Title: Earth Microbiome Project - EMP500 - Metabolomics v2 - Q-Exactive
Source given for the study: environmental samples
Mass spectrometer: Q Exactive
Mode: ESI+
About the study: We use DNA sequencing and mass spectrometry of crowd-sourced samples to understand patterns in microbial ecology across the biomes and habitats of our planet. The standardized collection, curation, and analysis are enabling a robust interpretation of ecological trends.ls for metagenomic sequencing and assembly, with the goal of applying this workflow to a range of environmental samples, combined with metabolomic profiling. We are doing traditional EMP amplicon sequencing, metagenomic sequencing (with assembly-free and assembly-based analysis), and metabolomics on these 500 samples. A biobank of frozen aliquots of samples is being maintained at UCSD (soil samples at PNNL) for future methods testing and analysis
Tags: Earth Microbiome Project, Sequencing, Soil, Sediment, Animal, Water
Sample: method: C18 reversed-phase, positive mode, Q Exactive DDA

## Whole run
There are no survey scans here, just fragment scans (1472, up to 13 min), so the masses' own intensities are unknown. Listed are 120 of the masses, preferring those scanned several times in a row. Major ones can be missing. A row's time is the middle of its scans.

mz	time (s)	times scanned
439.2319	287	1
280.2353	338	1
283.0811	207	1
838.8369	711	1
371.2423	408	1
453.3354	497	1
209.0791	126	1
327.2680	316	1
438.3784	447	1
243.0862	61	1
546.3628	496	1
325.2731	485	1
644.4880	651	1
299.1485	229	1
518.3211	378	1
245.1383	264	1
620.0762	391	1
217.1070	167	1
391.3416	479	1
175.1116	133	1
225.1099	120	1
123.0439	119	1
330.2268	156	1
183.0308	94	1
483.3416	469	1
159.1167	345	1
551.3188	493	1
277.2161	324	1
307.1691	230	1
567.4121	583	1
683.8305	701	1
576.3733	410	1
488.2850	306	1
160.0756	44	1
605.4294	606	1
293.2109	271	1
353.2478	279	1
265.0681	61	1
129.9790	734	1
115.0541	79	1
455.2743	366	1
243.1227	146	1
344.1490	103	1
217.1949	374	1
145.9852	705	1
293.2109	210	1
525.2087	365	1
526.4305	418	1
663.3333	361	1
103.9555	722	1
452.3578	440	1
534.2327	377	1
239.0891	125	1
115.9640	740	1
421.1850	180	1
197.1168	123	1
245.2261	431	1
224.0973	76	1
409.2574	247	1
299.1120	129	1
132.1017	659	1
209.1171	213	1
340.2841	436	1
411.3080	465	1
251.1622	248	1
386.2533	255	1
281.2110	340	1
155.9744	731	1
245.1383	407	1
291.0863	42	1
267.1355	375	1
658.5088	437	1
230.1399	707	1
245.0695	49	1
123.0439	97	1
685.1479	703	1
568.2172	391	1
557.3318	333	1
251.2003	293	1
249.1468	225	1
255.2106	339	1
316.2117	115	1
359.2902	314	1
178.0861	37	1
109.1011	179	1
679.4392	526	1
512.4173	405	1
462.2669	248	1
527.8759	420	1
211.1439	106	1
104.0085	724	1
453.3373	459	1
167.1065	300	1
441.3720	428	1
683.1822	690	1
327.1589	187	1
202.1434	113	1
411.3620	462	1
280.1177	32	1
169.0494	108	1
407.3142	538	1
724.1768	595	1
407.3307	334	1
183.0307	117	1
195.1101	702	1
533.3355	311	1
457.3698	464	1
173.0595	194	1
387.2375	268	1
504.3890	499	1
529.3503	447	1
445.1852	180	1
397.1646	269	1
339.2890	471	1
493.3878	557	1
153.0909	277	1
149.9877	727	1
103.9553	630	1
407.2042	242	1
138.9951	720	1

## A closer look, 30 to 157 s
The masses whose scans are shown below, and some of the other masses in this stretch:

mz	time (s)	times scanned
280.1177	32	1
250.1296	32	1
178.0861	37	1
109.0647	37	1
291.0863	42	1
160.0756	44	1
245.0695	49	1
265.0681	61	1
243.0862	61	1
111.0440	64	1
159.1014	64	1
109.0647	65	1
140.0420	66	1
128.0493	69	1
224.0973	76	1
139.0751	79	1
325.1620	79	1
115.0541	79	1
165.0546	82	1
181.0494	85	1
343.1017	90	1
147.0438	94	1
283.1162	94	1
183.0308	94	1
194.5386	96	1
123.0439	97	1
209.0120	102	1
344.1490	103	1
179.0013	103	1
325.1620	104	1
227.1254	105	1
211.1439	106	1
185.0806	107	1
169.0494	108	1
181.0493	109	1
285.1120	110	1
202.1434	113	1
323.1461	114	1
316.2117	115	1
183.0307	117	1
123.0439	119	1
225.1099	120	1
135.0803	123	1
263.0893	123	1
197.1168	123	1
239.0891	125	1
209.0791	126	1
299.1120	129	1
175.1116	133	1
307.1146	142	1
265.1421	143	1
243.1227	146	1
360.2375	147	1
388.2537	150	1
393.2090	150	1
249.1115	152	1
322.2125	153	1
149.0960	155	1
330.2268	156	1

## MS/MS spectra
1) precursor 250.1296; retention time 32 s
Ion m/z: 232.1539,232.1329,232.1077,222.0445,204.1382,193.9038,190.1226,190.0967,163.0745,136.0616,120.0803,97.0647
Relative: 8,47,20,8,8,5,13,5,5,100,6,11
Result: By mass alone: 136.0616 C5H6N5+, 120.0803 C8H10N+, 97.0647 C6H9O+. Possible markers: 136.0616 (protonated adenine).

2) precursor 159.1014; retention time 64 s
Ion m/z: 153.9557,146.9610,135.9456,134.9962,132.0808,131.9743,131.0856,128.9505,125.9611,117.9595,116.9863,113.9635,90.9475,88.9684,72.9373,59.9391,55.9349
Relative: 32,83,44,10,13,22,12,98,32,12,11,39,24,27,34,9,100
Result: Reads as inorganic or metal-containing ion.

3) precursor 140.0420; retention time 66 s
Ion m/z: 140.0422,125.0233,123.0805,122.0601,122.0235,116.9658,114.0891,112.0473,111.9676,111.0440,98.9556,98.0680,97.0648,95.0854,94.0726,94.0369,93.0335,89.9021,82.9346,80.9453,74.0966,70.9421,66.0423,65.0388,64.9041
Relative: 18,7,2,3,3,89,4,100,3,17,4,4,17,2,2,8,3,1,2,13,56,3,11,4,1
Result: Best ion formula, uncertain: C7H7O3+. The selected precursor is its M+1 isotope peak.

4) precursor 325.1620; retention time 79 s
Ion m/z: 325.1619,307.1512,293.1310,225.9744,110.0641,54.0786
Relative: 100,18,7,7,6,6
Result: Ion formula C15H26NaO6+; adduct and structure open.

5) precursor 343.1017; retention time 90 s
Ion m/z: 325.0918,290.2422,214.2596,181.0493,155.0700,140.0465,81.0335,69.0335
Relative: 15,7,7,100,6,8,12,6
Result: Tentatively COc1cc(C(=O)OCC2OC(O)C(O)C(O)C2O)cc(OC)c1O or a related isomer (C15H20O10, [M+H-H2O]+). Class: Tannins.
Chance of each structure for C15H20O10 [M+H-H2O]+: COc1cc(C(=O)OCC2OC(O)C(O)C(O)C2O)cc(OC)c1O 0.35; Benzoic acid + 1O, 2MeO, O-Hex, COc1cc(C(=O)OC2OC(CO)C(O)C(O)C2O)cc(OC)c1O 0.05; something else 0.60
Assigned peaks: 69.0335: C4H5O+; 81.0335: C5H5O+; 155.0700: C8H11O3+; 181.0493: C9H9O4+; 325.0918: C15H17O8+ (H2O lost)

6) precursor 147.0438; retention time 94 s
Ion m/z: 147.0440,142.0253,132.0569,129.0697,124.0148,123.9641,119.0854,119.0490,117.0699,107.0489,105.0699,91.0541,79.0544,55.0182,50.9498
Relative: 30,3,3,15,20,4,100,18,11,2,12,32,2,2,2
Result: Ion formula C9H7O2+; adduct and structure open.

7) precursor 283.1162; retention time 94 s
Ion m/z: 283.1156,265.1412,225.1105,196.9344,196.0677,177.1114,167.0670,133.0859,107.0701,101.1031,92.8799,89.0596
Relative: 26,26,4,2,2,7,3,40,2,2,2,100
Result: By mass alone: 133.0859 C6H13O3+, 89.0596 C4H9O2+. Possible markers: 133.0859 (polyethylene glycol unit), 89.0596 (polyethylene glycol unit).

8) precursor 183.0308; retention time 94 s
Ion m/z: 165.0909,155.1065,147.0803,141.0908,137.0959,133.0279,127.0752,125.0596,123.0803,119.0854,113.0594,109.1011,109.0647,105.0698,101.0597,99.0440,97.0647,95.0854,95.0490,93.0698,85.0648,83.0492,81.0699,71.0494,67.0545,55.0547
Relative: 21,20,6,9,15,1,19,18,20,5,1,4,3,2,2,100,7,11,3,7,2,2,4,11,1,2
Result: By mass alone: 71.0494 C4H7O+.

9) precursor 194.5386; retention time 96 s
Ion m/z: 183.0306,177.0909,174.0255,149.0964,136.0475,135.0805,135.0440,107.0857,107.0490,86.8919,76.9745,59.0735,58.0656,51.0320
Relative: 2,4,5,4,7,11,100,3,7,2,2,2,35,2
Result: Unknown.

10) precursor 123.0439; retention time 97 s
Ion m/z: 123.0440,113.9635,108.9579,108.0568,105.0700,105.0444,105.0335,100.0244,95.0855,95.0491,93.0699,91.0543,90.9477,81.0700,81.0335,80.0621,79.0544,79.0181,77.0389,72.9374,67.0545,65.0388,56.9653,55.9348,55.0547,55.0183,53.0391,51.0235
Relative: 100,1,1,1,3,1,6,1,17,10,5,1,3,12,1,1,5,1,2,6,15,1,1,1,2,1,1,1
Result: Ion C7H7O2+, likely [M+H]+ of C7H6O2; structure open.

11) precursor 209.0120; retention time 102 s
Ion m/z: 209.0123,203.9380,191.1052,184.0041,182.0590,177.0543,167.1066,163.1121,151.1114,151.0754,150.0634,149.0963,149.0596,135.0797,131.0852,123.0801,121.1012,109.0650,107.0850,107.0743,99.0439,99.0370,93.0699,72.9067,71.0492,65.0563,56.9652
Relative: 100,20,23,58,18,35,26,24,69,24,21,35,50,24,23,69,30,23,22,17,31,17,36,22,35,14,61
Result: By mass alone: 99.0439 C5H7O2+, 71.0492 C4H7O+.

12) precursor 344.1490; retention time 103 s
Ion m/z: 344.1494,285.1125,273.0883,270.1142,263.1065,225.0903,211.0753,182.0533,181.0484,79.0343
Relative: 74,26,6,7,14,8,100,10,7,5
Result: Best ion formula, uncertain: C19H22NO5+.
Assigned peaks: 211.0753: C14H11O2+; 225.0903: C15H13O2+; 263.1065: C18H15O2+; 285.1125: C17H17O4+ (C2H5NO lost); 344.1494: C19H22NO5+ (precursor)

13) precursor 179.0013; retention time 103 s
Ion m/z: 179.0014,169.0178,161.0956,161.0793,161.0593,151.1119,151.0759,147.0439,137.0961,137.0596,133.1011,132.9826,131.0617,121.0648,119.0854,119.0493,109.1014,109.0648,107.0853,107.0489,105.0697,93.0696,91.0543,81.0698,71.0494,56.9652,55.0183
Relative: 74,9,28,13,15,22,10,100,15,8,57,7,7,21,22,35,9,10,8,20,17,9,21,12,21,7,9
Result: By mass alone: 71.0494 C4H7O+, 55.0183 C3H3O+.

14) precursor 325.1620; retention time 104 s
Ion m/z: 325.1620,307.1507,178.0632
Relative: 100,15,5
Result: Ion C15H26NaO6+, likely [M+Na]+ of C15H26O6; structure open. This scan alone may not settle the call.
Assigned peaks: 178.0632: C10H10O3+•; 307.1507: C15H24NaO5+ (H2O lost); 325.1620: C15H26NaO6+ (precursor)

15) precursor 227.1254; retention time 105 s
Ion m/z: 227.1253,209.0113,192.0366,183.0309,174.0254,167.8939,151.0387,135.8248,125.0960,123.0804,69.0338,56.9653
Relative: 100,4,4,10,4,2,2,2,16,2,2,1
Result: Best ion formula, uncertain: C10H20NaO4+. This ion alone may not settle the call.

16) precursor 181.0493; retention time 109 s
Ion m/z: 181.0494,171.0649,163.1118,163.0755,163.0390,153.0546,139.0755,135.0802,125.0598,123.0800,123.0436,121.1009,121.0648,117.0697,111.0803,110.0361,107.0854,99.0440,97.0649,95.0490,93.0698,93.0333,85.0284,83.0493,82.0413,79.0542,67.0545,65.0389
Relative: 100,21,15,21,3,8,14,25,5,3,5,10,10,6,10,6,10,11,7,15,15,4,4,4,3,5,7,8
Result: Ion formula C9H9O4+; adduct and structure open.

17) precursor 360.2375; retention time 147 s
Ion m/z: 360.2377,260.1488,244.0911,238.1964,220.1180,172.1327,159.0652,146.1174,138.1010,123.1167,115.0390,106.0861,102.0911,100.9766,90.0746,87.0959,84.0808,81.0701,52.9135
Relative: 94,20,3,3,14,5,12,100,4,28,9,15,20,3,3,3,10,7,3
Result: Ion C18H34NO6+, likely [M+H]+ of C18H33NO6; structure open.
Chance of each structure for C18H33NO6 [M+H]+: COC(=O)CCC(=O)OC1CC(C)(C)N(OCC(C)(C)O)C(C)(C)C1 0.04; CC(C)(O)CON1C(C)(C)CC(OC(=O)CCCC(=O)O)CC1(C)C 0.03; CC1(C)CC(O)CC(C)(C)N1CCOCCOC(=O)CCCC(=O)O (in silico) 0.03; something else 0.90
Assigned peaks: 81.0701: C6H9+; 84.0808: C5H10N+; 102.0911: C5H12NO+; 106.0861: C4H12NO2+; 115.0390: C5H7O3+; 123.1167: C9H15+; 146.1174: C7H16NO2+; 159.0652: C7H11O4+; 172.1327: C9H18NO2+; 220.1180: C9H18NO5+; 260.1488: C12H22NO5+; 360.2377: C18H34NO6+ (precursor)

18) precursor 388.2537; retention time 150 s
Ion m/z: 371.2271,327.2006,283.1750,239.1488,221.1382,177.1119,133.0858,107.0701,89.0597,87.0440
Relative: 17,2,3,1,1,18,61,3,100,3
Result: [M+NH4]+ of C16H34O9: Octaethylene glycol, OCCOCCOCCOCCOCCOCCOCCOCCO. Class: Organooxygen compounds.
Chance of each structure for C16H34O9 [M+NH4]+: Octaethylene glycol, OCCOCCOCCOCCOCCOCCOCCOCCO 0.91; something else 0.09
Assigned peaks: 89.0597: C4H9O2+ (piece *CCOCCO); 133.0858: C6H13O3+ (piece *CCOCCOCCO); 177.1119: C8H17O4+ (piece *CCOCCOCCOCCO); 371.2271: C16H35O9+ (NH3 lost)

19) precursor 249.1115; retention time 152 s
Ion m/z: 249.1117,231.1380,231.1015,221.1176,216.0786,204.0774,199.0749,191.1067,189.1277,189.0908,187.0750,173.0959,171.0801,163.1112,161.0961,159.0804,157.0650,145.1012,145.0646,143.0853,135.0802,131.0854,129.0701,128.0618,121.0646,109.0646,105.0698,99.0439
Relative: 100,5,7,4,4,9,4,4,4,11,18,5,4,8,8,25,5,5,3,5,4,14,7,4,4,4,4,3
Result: Ion formula C14H17O4+; adduct and structure open.
Assigned peaks: 99.0439: C5H7O2+; 105.0698: C8H9+; 109.0646: C7H9O+; 121.0646: C8H9O+; 128.0618: C10H8+•; 129.0701: C10H9+; 131.0854: C10H11+; 135.0802: C9H11O+; 143.0853: C11H11+; 145.0646: C10H9O+; 145.1012: C11H13+; 157.0650: C11H9O+ (C3H8O3 lost); 159.0804: C11H11O+ (C3H6O3 lost); 161.0961: C11H13O+ (C3H4O3 lost); 163.1112: C11H15O+ (C3H2O3 lost); 171.0801: C12H11O+ (C2H6O3 lost); 173.0959: C12H13O+ (C2H4O3 lost); 187.0750: C12H11O2+ (C2H6O2 lost); 189.0908: C12H13O2+ (C2H4O2 lost); 191.1067: C12H15O2+ (C2H2O2 lost); 199.0749: C13H11O2+; 204.0774: C12H12O3+•; 216.0786: C13H12O3+•; 221.1176: C13H17O3+ (CO lost); 231.1015: C14H15O3+ (H2O lost); 249.1117: C14H17O4+ (precursor)

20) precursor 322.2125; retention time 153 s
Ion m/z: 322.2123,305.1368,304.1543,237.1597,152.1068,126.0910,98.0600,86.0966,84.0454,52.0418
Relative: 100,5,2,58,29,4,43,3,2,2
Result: Ion C17H28N3O3+, likely [M+H]+ of C17H27N3O3; structure open.
Assigned peaks: 86.0966: C5H12N+; 98.0600: C5H8NO+; 126.0910: C7H12NO+; 152.1068: C9H14NO+; 237.1597: C13H21N2O2+ (C4H7NO lost); 322.2123: C17H28N3O3+ (precursor)

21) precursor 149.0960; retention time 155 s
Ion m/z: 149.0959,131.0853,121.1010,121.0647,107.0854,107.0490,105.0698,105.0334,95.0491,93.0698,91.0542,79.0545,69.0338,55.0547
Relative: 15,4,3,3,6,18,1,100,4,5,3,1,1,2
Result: Ion formula C10H13O+; adduct and structure open.
Assigned peaks: 93.0698: C7H9+ (C3H4O lost); 95.0491: C6H7O+ (C4H6 lost); 105.0334: C7H5O+ (C3H8 lost); 107.0490: C7H7O+ (C3H6 lost); 107.0854: C8H11+ (C2H2O lost); 131.0853: C10H11+ (H2O lost); 149.0959: C10H13O+ (precursor)

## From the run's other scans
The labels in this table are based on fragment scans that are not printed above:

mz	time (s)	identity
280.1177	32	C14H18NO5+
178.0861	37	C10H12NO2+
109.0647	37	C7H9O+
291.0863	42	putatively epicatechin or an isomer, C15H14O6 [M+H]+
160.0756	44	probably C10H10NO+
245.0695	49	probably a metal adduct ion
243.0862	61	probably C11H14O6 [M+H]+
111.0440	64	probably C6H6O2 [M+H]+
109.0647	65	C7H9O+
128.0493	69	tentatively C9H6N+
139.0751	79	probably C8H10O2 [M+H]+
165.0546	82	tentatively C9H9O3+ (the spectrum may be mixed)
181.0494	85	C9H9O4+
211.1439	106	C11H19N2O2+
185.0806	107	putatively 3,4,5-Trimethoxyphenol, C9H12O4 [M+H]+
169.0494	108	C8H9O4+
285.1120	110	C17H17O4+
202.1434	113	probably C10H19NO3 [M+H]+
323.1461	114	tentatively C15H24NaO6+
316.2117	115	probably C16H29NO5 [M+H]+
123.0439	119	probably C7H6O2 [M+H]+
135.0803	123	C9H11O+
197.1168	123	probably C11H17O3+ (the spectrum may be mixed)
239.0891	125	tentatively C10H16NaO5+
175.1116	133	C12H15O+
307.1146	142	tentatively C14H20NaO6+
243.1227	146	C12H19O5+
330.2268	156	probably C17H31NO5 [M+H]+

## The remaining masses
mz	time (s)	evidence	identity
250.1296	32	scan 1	unlabelled
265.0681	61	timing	probably [M+Na]+ of the molecule that gives 243.0862 (C11H14O6)
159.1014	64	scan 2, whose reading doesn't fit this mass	unlabelled
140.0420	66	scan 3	perhaps an isotope peak of C7H7O3+
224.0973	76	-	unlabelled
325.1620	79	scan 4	probably C15H26NaO6+
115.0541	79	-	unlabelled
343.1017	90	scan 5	tentatively COc1cc(C(=O)OCC2OC(O)C(O)C(O)C2O)cc(OC)c1O or an isomer, C15H20O10 [M+H-H2O]+
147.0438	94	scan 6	probably C9H7O2+
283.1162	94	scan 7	unlabelled
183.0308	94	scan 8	unlabelled
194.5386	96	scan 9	unlabelled
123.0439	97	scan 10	probably C7H6O2 [M+H]+
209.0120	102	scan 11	unlabelled
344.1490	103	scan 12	tentatively C19H22NO5+
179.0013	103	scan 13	unlabelled
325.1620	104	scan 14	probably C15H26O6 [M+Na]+
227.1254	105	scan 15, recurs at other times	tentatively C10H20NaO4+ (perhaps background, or a peak's tail)
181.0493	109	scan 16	probably C9H9O4+
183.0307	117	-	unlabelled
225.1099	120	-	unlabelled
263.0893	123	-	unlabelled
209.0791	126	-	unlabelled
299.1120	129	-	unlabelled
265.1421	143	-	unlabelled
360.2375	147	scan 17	probably C18H33NO6 [M+H]+
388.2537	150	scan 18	Octaethylene glycol, C16H34O9 [M+NH4]+, usually a lab contaminant
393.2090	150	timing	probably [M+Na]+ of the molecule that gives 388.2537 (Octaethylene glycol), usually a lab contaminant
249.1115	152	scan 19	C14H17O4+
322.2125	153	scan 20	probably C17H27N3O3 [M+H]+
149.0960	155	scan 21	C10H13O+

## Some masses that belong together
- At 61 s, 2 masses probably come from one molecule, C11H14O6: 243.0862 [M+H]+ and 265.0681 [M+Na]+.
- At 150 s, 2 masses probably come from one molecule, Octaethylene glycol (C16H34O9), usually a lab contaminant: 388.2537 [M+NH4]+ and 393.2090 [M+Na]+.